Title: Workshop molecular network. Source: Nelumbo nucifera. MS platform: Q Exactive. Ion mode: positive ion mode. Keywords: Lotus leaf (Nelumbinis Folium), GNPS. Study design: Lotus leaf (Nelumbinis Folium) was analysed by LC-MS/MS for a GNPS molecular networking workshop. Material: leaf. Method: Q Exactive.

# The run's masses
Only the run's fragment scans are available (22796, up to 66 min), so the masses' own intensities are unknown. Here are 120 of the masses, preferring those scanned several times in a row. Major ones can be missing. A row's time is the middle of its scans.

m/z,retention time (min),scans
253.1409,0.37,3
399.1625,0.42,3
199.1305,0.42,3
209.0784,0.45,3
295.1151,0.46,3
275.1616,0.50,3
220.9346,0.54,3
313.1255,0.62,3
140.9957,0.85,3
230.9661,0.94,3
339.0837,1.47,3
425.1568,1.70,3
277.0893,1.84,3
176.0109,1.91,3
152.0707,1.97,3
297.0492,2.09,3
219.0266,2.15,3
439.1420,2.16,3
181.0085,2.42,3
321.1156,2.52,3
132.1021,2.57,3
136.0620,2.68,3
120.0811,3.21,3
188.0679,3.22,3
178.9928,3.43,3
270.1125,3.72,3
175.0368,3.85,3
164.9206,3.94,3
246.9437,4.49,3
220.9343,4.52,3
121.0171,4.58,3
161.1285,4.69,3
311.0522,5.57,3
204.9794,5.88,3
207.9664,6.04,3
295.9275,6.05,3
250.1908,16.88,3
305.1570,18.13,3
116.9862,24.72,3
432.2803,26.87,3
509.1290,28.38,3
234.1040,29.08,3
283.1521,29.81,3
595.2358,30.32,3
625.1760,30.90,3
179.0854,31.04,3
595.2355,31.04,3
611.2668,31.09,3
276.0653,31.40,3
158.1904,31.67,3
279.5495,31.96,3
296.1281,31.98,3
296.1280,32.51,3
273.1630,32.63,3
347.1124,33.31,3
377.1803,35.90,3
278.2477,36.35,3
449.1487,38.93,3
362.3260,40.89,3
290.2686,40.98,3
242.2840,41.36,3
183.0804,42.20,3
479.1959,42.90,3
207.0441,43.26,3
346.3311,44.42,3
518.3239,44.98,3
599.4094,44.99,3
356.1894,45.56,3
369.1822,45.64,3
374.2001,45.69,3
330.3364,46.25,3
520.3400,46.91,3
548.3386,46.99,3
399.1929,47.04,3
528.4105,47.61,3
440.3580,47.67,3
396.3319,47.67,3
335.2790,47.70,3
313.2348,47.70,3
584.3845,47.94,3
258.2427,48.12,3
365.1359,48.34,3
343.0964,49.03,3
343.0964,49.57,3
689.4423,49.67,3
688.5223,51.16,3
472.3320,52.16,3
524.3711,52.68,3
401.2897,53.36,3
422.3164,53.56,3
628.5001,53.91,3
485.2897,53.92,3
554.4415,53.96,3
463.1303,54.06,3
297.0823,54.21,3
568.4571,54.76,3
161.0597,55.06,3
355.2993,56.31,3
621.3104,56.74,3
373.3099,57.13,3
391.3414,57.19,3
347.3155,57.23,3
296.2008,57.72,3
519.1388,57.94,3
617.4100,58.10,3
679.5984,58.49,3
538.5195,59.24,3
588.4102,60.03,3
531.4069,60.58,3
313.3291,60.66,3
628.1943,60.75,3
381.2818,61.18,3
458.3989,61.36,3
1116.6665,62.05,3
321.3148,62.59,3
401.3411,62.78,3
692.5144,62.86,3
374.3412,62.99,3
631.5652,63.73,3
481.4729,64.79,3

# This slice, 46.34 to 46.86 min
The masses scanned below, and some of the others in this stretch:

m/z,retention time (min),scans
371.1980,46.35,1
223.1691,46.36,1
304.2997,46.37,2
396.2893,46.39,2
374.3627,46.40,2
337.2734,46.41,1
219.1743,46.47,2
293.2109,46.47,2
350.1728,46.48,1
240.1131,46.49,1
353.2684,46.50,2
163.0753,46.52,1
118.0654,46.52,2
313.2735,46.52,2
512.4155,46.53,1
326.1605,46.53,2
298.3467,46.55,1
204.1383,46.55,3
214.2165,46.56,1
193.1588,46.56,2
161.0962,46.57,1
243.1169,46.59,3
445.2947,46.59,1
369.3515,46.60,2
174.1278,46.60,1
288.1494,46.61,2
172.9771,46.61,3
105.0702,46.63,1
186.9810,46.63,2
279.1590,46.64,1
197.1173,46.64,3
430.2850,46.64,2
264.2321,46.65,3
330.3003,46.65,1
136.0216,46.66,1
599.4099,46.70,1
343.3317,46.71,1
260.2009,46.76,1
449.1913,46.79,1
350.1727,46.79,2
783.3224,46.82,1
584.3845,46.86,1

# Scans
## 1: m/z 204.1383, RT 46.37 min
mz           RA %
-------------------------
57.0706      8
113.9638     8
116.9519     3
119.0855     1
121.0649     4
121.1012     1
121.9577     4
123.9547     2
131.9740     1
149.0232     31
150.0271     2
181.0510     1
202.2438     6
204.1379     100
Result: Ion formula probably C13H18NO+.

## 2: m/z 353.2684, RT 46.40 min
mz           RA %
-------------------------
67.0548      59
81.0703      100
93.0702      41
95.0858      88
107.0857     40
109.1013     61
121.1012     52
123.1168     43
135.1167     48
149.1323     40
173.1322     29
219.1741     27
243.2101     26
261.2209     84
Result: [M+H]+ of MG 18:3, C21H36O4. Estimated probability 0.93.
Fragment ions:
  67.0548: C5H7+
  81.0703: C6H9+
  93.0702: C7H9+
  95.0858: C7H11+
  107.0857: C8H11+
  109.1013: C8H13+
  121.1012: C9H13+
  123.1168: C9H15+
  135.1167: C10H15+
  149.1323: C11H17+
  173.1322: C13H17+
  219.1741: C15H23O+
  243.2101: C18H27+
  261.2209: C18H29O+ loss of C3H8O3

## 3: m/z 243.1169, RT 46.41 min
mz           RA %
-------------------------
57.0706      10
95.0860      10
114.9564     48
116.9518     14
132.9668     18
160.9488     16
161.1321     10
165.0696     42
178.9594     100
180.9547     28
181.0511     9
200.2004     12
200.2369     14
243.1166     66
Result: Ion formula probably C19H15+. The call may need more than this one scan. Much of the strong signal is not assigned to this ion.

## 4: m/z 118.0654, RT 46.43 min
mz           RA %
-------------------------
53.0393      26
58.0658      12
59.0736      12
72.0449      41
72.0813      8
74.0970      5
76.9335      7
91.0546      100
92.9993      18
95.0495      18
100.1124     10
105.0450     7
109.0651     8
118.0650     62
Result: Composition C8H8N+; not identified further. Estimated probability 0.90.
Fragment ions:
  53.0393: C4H5+ loss of C4H3N
  91.0546: C7H7+ loss of HCN
  118.0650: C8H8N+ (precursor)

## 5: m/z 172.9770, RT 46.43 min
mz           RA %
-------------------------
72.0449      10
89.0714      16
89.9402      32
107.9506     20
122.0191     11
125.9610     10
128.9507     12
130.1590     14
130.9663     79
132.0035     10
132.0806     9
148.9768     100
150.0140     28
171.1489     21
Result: Likely inorganic or metal-containing ion. Estimated probability 0.80.

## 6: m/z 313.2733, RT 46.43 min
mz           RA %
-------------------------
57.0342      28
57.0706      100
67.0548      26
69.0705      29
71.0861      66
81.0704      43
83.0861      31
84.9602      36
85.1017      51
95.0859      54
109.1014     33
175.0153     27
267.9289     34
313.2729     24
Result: Probably MG 16:0, C19H38O4, as [M+H-H2O]+. Estimated probability 0.87.
Fragment ions:
  57.0342: C3H5O+
  57.0706: C4H9+
  67.0548: C5H7+
  69.0705: C5H9+
  71.0861: C5H11+
  81.0704: C6H9+
  83.0861: C6H11+
  85.1017: C6H13+
  95.0859: C7H11+
  109.1014: C8H13+
  313.2729: C19H37O3+ (precursor)

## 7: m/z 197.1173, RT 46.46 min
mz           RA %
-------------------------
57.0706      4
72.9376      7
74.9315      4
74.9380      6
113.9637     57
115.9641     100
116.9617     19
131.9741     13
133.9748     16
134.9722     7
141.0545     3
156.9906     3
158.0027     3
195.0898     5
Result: Ion formula probably C11H17O3+. The call may need more than this one scan. Much of the strong signal is not assigned to this ion.

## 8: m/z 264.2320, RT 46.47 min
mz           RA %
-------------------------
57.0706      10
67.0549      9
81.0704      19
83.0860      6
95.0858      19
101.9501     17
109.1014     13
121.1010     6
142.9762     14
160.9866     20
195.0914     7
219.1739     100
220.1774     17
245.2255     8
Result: Composition C17H30NO+; not identified further. Estimated probability 0.92.
Fragment ions:
  57.0706: C4H9+
  67.0549: C5H7+
  81.0704: C6H9+
  83.0860: C6H11+
  95.0858: C7H11+
  109.1014: C8H13+
  121.1010: C9H13+
  219.1739: C15H23O+ loss of C2H7N

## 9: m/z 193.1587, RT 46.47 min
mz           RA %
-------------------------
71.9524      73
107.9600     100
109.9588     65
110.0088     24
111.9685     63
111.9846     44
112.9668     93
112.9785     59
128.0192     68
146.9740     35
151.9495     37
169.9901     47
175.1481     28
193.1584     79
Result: C13H21O+; most likely C13H20O as [M+H]+. No structure assigned. Much of the strong signal is not assigned to this ion.

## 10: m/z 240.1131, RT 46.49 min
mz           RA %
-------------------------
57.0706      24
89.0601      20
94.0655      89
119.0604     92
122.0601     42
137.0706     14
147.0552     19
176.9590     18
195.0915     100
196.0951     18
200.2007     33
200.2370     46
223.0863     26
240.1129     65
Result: C14H14N3O+; most likely C14H13N3O as [M+H]+. No structure assigned. Estimated probability 0.95.
Fragment ions:
  57.0706: C4H9+
  94.0655: C6H8N+
  119.0604: C7H7N2+
  122.0601: C7H8NO+
  137.0706: C7H9N2O+
  147.0552: C8H7N2O+ loss of C6H7N
  195.0915: C13H11N2+ loss of CH3NO
  223.0863: C14H11N2O+ loss of NH3
  240.1129: C14H14N3O+ (precursor)

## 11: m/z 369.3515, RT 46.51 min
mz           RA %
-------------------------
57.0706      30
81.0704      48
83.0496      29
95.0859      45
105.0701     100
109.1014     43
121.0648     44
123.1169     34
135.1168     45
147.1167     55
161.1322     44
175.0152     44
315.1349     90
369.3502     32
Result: Composition C27H45+; not identified further. Estimated probability 1.00.
Fragment ions:
  57.0706: C4H9+
  81.0704: C6H9+
  95.0859: C7H11+
  105.0701: C8H9+
  109.1014: C8H13+
  123.1169: C9H15+
  135.1168: C10H15+
  147.1167: C11H15+
  161.1322: C12H17+
  369.3502: C27H45+ (precursor)
Chance of each structure:
  Cholesterol, CC(C)CCCC(C)C1CCC2C3CC=C4CC(O)CCC4(C)C3CCC12C as [M+H-H2O]+, p=0.05
  CC(C)CCCC(C)C1CCC2C3CCC4CC(O)CC(O)C4(C)C3CCC12C as [M+H-2H2O]+, p=0.04
  5-beta-cholestan-3-beta,6-beta-diol, CC(C)CCCC(C)C1CCC2C3CC(O)C4CC(O)CCC4(C)C3CCC12C as [M+H-2H2O]+, p=0.04
  none of these, p=0.87

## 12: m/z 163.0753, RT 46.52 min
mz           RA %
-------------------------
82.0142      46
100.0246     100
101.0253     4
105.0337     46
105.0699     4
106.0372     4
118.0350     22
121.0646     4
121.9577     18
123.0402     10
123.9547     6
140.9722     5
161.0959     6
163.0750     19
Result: Composition C10H11O2+; not identified further. Much of the strong signal is not assigned to this ion.

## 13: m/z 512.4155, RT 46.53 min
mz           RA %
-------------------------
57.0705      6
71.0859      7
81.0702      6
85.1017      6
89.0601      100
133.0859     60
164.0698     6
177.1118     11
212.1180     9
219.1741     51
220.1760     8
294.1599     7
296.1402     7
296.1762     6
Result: Ion formula probably C26H58NO8+. Estimated probability 0.68.
Fragment ions:
  57.0705: C4H9+
  71.0859: C5H11+
  81.0702: C6H9+
  85.1017: C6H13+
  89.0601: C4H9O2+
  133.0859: C6H13O3+
  164.0698: C9H10NO2+
  177.1118: C8H17O4+
  219.1741: C15H23O+
Chance of each structure for C26H54O8 [M+NH4]+:
  Dodecylheptaglycol, CCCCCCCCCCCCOCCOCCOCCOCCOCCOCCOCCO, p=0.35
  none of these, p=0.65

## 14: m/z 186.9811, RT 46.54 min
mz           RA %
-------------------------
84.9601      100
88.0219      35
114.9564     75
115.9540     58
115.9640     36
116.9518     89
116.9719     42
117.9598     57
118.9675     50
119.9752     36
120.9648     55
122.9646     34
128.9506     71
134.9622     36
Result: Likely inorganic or metal-containing ion. Estimated probability 0.80.

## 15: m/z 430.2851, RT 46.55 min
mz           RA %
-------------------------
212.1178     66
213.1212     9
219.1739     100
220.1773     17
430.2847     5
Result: Ion formula probably C28H36N3O+. Estimated probability 0.63.
Fragment ions:
  212.1178: C13H14N3+
  219.1739: C15H23O+
  430.2847: C28H36N3O+ (precursor)
Chance of each structure for C28H35N3O [M+H]+:
  CC(C)(C)c1cc(CNC(=Nc2ccccc2)Nc2ccccc2)cc(C(C)(C)C)c1O (in silico), p=0.13
  none of these, p=0.87

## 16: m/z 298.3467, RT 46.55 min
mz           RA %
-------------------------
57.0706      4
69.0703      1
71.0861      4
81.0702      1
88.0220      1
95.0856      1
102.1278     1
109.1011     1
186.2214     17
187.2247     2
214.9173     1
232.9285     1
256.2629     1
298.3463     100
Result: Composition C20H44N+; not identified further. Estimated probability 0.97.
Fragment ions:
  57.0706: C4H9+
  69.0703: C5H9+
  71.0861: C5H11+
  102.1278: C6H16N+
  186.2214: C12H28N+
  298.3463: C20H44N+ (precursor)

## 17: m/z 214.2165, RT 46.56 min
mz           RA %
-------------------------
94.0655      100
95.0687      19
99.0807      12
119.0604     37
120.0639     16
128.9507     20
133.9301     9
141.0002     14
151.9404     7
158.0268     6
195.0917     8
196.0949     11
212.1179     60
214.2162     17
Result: Ion formula probably C13H28NO+.

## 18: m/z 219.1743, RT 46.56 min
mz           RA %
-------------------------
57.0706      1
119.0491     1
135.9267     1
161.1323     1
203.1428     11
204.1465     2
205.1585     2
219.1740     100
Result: Composition C15H23O+; not identified further. Estimated probability 1.00.
Fragment ions:
  57.0706: C4H9+
  119.0491: C8H7O+
  161.1323: C12H17+ loss of C3H6O
  203.1428: C14H19O+ loss of CH4
  205.1585: C14H21O+ loss of CH2
  219.1740: C15H23O+ (precursor)
Chance of each structure for C15H24O2 [M+H-H2O]+:
  3,5-Di-tert-butyl-4-hydroxybenzyl alcohol, CC(C)(C)c1cc(CO)cc(C(C)(C)C)c1O, p=0.29
  2,6-di-tert-butyl-4-methoxyphenol, COc1cc(C(C)(C)C)c(O)c(C(C)(C)C)c1, p=0.05
  none of these, p=0.66

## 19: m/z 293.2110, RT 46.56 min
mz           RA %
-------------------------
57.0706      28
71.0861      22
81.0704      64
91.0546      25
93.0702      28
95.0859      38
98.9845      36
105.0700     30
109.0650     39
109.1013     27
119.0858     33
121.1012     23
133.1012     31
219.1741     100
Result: Composition C18H29O3+; not identified further. Estimated probability 1.00.
Fragment ions:
  57.0706: C4H9+
  71.0861: C5H11+
  81.0704: C6H9+
  91.0546: C7H7+
  93.0702: C7H9+
  95.0859: C7H11+
  105.0700: C8H9+
  109.0650: C7H9O+
  109.1013: C8H13+
  119.0858: C9H11+
  121.1012: C9H13+
  133.1012: C10H13+
  219.1741: C15H23O+ loss of C3H6O2

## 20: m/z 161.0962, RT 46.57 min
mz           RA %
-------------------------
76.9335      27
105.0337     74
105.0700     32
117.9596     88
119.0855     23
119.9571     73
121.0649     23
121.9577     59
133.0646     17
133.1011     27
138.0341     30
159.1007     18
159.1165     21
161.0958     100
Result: Ion formula probably C11H13O+. The call may need more than this one scan. Much of the strong signal is not assigned to this ion.

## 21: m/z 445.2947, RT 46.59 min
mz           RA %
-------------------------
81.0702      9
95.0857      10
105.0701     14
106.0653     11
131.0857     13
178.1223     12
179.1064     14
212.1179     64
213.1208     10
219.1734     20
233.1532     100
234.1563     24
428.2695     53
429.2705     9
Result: Ion formula probably C27H41O5+.

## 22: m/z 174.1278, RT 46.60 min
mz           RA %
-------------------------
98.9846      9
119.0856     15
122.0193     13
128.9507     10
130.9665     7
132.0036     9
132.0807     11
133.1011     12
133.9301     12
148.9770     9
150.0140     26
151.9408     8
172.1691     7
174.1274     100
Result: Ion formula probably C12H16N+.

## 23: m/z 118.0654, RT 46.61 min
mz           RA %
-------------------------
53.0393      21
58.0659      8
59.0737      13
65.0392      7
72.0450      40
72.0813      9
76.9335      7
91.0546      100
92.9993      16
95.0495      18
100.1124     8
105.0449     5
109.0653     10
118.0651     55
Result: Composition C8H8N+; not identified further. Estimated probability 0.90.
Fragment ions:
  53.0393: C4H5+ loss of C4H3N
  65.0392: C5H5+ loss of C3H3N
  91.0546: C7H7+ loss of HCN
  118.0651: C8H8N+ (precursor)

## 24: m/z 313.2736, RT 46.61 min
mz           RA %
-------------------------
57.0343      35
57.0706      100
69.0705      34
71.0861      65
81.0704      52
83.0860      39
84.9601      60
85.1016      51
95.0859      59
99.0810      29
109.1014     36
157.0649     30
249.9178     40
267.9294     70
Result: Composition C19H37O3+; not identified further. Estimated probability 1.00.
Fragment ions:
  57.0343: C3H5O+
  57.0706: C4H9+
  69.0705: C5H9+
  71.0861: C5H11+
  81.0704: C6H9+
  83.0860: C6H11+
  85.1016: C6H13+
  95.0859: C7H11+
  99.0810: C6H11O+
  109.1014: C8H13+

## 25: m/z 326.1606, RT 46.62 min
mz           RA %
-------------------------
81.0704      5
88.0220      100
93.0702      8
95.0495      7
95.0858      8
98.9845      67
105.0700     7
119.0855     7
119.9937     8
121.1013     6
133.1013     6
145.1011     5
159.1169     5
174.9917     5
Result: C17H28NOS2+; most likely C17H27NOS2 as [M+H]+. No structure assigned. Estimated probability 0.79.
Fragment ions:
  81.0704: C6H9+
  88.0220: C3H6NS+
  93.0702: C7H9+
  95.0495: C6H7O+
  95.0858: C7H11+
  105.0700: C8H9+
  119.0855: C9H11+
  119.9937: C3H6NS2+
  121.1013: C9H13+
  133.1013: C10H13+
  145.1011: C11H13+
  159.1169: C12H15+
Chance of each structure for C17H27NOS2 [M+H]+:
  CN(C)C(=S)Sc1cc(C(C)(C)C)c(O)c(C(C)(C)C)c1, p=0.44
  CC1=C(C=CC(=O)CCSC(=S)N(C)C)C(C)(C)CCC1, p=0.09
  none of these, p=0.47

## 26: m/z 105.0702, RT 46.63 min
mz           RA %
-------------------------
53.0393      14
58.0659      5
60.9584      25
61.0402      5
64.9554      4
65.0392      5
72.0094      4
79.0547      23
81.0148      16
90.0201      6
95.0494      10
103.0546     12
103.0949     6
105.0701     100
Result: Composition C8H9+; not identified further.

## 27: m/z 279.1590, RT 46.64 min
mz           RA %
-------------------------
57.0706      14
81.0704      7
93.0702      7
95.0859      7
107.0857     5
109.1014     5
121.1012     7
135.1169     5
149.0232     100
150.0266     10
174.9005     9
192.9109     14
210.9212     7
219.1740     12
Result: C16H23O4+; most likely C16H22O4 as [M+H]+. No structure assigned. Estimated probability 0.98. Class: Benzene and substituted derivatives.
Fragment ions:
  57.0706: C4H9+
  81.0704: C6H9+
  93.0702: C7H9+
  95.0859: C7H11+
  107.0857: C8H11+
  109.1014: C8H13+
  121.1012: C9H13+
  135.1169: C10H15+
  149.0232: C8H5O3+
Chance of each structure for C16H22O4 [M+H]+:
  Dibutyl phthalate, CCCCOC(=O)c1ccccc1C(=O)OCCCC, p=0.18
  Diisobutyl phthalate, CC(C)COC(=O)c1ccccc1C(=O)OCC(C)C, p=0.06
  MEHP, CCCCC(CC)COC(=O)c1ccccc1C(=O)O, p=0.03
  none of these, p=0.73

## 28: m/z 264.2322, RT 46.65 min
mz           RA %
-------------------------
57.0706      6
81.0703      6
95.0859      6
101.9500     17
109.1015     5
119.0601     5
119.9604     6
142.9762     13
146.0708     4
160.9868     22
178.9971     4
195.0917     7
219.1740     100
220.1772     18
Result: Composition C17H30NO+; not identified further. Estimated probability 0.92.
Fragment ions:
  57.0706: C4H9+
  81.0703: C6H9+
  95.0859: C7H11+
  109.1015: C8H13+
  219.1740: C15H23O+ loss of C2H7N

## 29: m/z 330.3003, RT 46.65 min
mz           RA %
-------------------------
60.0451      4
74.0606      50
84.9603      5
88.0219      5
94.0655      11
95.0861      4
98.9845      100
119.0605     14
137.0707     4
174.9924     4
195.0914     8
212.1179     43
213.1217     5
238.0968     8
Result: Ion formula probably C19H40NO3+. Much of the strong signal is not assigned to this ion.

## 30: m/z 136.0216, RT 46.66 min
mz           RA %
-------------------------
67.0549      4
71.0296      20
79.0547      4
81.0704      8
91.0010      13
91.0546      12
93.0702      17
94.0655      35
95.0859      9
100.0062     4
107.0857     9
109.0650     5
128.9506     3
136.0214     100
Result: Ion formula probably C7H6NS+. The call may need more than this one scan.

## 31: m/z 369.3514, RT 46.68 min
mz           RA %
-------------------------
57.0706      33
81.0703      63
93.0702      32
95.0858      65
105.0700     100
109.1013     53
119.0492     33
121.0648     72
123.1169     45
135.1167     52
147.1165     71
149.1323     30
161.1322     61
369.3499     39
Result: Composition C27H45+; not identified further. Estimated probability 1.00. Class: Steroids and steroid derivatives.
Fragment ions:
  57.0706: C4H9+
  81.0703: C6H9+
  93.0702: C7H9+
  95.0858: C7H11+
  105.0700: C8H9+
  109.1013: C8H13+
  123.1169: C9H15+
  135.1167: C10H15+
  147.1165: C11H15+
  149.1323: C11H17+
  161.1322: C12H17+
  369.3499: C27H45+ (precursor)
Chance of each structure:
  Cholesterol, CC(C)CCCC(C)C1CCC2C3CC=C4CC(O)CCC4(C)C3CCC12C as [M+H-H2O]+, p=0.05
  CC(C)CCCC(C)C1CCC2C3CCC4CC(O)CC(O)C4(C)C3CCC12C as [M+H-2H2O]+, p=0.04
  5-beta-cholestan-3-beta,6-beta-diol, CC(C)CCCC(C)C1CCC2C3CC(O)C4CC(O)CCC4(C)C3CCC12C as [M+H-2H2O]+, p=0.04
  none of these, p=0.87

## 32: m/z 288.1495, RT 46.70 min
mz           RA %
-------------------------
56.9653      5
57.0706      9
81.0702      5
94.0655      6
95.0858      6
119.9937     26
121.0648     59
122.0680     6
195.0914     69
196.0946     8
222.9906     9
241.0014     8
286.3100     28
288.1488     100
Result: C19H18N3+; most likely C19H17N3 as [M+H]+. No structure assigned.

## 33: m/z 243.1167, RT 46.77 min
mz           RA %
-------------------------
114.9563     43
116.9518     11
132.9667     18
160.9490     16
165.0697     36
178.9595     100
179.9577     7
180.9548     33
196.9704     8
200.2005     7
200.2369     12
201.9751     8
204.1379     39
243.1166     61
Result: Ion formula probably C19H15+. The call may need more than this one scan. Much of the strong signal is not assigned to this ion.

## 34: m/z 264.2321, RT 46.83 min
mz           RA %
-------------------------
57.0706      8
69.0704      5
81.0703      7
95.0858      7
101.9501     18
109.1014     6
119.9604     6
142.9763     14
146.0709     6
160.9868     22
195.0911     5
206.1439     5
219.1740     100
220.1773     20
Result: Composition C17H30NO+; not identified further. Estimated probability 0.92.
Fragment ions:
  57.0706: C4H9+
  69.0704: C5H9+
  81.0703: C6H9+
  95.0858: C7H11+
  109.1014: C8H13+
  219.1740: C15H23O+ loss of C2H7N

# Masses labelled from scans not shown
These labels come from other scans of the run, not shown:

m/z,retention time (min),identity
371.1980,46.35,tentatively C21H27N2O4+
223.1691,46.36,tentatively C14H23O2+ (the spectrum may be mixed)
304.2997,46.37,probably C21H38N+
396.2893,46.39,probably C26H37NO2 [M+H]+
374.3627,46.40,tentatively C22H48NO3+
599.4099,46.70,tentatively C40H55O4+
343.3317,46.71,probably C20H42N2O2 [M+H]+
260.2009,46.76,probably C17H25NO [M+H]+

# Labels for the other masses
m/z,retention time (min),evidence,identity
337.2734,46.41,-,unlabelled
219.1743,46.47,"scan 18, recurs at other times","C15H23O+ (perhaps background, or a peak's tail)"
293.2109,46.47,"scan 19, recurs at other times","C18H29O3+ (perhaps background, or a peak's tail)"
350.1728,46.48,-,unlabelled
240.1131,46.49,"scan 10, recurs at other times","probably C14H13N3O [M+H]+ (perhaps background, or a peak's tail)"
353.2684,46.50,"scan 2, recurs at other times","MG 18:3, C21H36O4 [M+H]+ (perhaps background, or a peak's tail)"
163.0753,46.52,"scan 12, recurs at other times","probably C10H11O2+ (the spectrum may be mixed) (perhaps background, or a peak's tail)"
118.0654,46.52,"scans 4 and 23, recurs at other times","C8H8N+ (perhaps background, or a peak's tail)"
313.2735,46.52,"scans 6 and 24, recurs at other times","likely MG 16:0, C19H38O4 [M+H-H2O]+ (perhaps background, or a peak's tail)"
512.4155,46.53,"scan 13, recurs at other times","tentatively C26H58NO8+ (perhaps background, or a peak's tail)"
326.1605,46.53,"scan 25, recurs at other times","probably C17H27NOS2 [M+H]+ (perhaps background, or a peak's tail)"
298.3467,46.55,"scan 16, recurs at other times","C20H44N+ (perhaps background, or a peak's tail)"
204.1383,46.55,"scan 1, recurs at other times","tentatively C13H18NO+ (perhaps background, or a peak's tail)"
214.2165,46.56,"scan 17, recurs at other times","tentatively C13H28NO+ (perhaps background, or a peak's tail)"
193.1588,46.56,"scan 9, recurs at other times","probably C13H20O [M+H]+ (the spectrum may be mixed) (perhaps background, or a peak's tail)"
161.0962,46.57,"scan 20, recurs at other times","tentatively C11H13O+ (the spectrum may be mixed) (perhaps background, or a peak's tail)"
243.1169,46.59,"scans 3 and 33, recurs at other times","tentatively C19H15+ (the spectrum may be mixed) (perhaps background, or a peak's tail)"
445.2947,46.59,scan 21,tentatively C27H41O5+
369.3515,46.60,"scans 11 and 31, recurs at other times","C27H45+ (perhaps background, or a peak's tail)"
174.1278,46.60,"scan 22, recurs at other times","tentatively C12H16N+ (perhaps background, or a peak's tail)"
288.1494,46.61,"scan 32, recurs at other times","probably C19H17N3 [M+H]+ (perhaps background, or a peak's tail)"
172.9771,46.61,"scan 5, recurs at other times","probably an inorganic or metal-containing ion (perhaps background, or a peak's tail)"
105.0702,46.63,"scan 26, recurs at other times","probably C8H9+ (perhaps background, or a peak's tail)"
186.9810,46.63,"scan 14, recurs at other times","probably an inorganic or metal-containing ion (perhaps background, or a peak's tail)"
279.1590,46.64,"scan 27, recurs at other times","probably C16H22O4 [M+H]+ (perhaps background, or a peak's tail)"
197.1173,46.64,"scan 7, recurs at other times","tentatively C11H17O3+ (the spectrum may be mixed) (perhaps background, or a peak's tail)"
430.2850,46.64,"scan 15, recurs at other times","tentatively C28H36N3O+ (perhaps background, or a peak's tail)"
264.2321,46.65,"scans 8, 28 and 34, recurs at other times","C17H30NO+ (perhaps background, or a peak's tail)"
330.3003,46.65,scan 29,tentatively C19H40NO3+ (the spectrum may be mixed)
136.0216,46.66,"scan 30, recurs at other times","tentatively C7H6NS+ (perhaps background, or a peak's tail)"
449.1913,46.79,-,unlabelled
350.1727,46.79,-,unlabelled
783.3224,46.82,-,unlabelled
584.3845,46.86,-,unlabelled